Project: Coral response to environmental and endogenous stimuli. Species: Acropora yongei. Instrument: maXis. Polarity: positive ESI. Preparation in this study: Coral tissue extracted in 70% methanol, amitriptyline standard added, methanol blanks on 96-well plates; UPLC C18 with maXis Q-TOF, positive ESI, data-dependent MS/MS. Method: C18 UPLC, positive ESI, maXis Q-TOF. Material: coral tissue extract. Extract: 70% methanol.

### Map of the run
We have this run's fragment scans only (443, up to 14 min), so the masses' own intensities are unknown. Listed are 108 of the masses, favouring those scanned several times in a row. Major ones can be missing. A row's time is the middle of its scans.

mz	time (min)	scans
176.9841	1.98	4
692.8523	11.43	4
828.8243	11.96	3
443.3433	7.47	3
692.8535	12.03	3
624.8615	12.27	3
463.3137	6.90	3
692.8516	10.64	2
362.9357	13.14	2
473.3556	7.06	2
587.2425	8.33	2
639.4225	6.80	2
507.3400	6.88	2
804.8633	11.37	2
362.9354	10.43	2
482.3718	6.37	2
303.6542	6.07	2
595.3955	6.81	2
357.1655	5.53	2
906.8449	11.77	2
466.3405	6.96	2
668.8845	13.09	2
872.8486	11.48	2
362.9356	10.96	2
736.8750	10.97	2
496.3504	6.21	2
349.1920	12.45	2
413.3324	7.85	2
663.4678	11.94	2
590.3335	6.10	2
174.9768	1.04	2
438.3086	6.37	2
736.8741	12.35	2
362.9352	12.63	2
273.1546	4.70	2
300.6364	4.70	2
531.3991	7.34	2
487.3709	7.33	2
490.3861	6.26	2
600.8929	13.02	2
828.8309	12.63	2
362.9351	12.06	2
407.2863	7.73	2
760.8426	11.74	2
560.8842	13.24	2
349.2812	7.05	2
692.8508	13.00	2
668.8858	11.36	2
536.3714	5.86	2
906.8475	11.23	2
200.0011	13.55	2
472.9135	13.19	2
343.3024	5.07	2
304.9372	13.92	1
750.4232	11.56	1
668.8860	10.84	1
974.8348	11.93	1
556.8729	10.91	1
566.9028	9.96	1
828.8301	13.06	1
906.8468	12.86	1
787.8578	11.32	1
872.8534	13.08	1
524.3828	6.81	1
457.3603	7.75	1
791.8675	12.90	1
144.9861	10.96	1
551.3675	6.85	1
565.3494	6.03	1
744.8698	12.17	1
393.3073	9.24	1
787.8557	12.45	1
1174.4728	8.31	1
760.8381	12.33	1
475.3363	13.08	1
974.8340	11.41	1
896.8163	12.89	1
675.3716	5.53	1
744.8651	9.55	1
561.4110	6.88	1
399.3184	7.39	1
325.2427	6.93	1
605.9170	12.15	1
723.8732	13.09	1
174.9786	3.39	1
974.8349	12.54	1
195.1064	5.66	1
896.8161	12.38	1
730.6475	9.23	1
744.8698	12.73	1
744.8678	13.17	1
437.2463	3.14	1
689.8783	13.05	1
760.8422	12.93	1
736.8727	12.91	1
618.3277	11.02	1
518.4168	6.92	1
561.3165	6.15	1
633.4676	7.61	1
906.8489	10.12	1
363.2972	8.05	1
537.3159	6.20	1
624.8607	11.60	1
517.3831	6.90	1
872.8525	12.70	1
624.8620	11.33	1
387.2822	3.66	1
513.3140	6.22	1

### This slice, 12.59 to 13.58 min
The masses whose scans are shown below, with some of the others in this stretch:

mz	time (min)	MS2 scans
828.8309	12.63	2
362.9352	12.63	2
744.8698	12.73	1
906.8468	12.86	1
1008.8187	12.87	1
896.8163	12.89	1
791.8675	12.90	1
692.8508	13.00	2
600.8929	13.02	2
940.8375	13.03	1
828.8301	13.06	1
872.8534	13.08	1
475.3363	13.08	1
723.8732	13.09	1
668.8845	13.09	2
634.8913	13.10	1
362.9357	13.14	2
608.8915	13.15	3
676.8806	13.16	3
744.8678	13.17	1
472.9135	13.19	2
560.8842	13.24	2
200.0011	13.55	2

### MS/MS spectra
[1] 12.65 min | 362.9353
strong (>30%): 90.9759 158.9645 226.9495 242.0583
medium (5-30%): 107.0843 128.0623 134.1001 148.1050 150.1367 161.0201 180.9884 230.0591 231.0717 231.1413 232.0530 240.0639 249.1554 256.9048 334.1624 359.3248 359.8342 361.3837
Likely inorganic or metal-containing ion. A better scan would help confirm this. Estimated probability 0.71.

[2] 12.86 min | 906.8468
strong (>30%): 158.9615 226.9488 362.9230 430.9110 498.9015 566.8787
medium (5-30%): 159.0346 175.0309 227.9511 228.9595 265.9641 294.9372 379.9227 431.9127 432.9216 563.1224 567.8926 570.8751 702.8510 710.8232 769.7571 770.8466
Best ion formula, uncertain: C57H112NO6+. Some main peaks are unassigned, so the spectrum may be mixed.

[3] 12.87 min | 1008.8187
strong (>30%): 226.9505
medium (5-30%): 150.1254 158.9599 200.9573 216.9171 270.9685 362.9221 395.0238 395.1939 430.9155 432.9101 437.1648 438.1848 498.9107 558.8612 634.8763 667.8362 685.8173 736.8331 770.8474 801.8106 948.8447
Best ion formula, uncertain: C61H111NNaO8+. This ion alone may not settle the call. Some main peaks are unassigned, so the spectrum may be mixed.

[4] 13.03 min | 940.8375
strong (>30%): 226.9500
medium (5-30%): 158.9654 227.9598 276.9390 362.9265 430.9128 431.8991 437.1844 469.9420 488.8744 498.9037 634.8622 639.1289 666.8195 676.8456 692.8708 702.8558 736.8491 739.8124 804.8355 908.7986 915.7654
Best ion formula, uncertain: C60H110NO6+. Some main peaks are unassigned, so the spectrum may be mixed.

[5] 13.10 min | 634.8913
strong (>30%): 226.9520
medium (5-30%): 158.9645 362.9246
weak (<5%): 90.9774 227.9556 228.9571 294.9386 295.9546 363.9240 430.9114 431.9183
Likely inorganic or metal-containing ion. Estimated probability 0.80.

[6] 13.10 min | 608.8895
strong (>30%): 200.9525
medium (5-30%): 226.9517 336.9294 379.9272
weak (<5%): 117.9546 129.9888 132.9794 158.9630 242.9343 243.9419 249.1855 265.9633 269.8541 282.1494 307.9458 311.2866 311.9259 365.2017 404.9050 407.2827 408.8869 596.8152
Likely inorganic or metal-containing ion. Estimated probability 0.80.

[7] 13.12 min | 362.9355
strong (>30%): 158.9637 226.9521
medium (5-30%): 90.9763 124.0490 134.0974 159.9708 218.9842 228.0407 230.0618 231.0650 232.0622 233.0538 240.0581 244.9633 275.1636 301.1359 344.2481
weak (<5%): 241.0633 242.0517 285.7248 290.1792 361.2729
Likely inorganic or metal-containing ion. Estimated probability 0.80.

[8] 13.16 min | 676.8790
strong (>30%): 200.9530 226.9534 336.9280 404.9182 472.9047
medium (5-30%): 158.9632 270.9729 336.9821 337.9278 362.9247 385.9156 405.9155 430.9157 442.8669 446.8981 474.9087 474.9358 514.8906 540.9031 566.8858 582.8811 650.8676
Likely inorganic or metal-containing ion. A better scan would help confirm this. Estimated probability 0.57.

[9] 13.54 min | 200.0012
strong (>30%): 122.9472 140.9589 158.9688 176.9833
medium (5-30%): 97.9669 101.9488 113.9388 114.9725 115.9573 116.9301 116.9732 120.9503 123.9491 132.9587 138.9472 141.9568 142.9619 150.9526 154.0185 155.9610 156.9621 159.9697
Likely inorganic or metal-containing ion. A better scan would help confirm this. Estimated probability 0.76.

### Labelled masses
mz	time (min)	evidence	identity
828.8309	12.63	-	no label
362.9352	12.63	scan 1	probably an inorganic or metal-containing ion
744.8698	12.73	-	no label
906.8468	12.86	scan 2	tentatively C57H112NO6+ (the spectrum may be mixed)
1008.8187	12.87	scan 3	tentatively C61H111NNaO8+ (the spectrum may be mixed)
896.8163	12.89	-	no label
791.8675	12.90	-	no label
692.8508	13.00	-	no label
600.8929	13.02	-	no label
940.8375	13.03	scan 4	tentatively C60H110NO6+ (the spectrum may be mixed)
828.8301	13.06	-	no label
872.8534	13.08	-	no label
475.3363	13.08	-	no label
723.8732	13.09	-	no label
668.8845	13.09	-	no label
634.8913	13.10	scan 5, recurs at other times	probably an inorganic or metal-containing ion (perhaps background, or a peak's tail)
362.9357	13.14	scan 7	probably an inorganic or metal-containing ion
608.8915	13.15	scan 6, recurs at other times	probably an inorganic or metal-containing ion (perhaps background, or a peak's tail)
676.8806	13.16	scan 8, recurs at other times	probably an inorganic or metal-containing ion (perhaps background, or a peak's tail)
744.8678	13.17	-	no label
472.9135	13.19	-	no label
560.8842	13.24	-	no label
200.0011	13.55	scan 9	probably an inorganic or metal-containing ion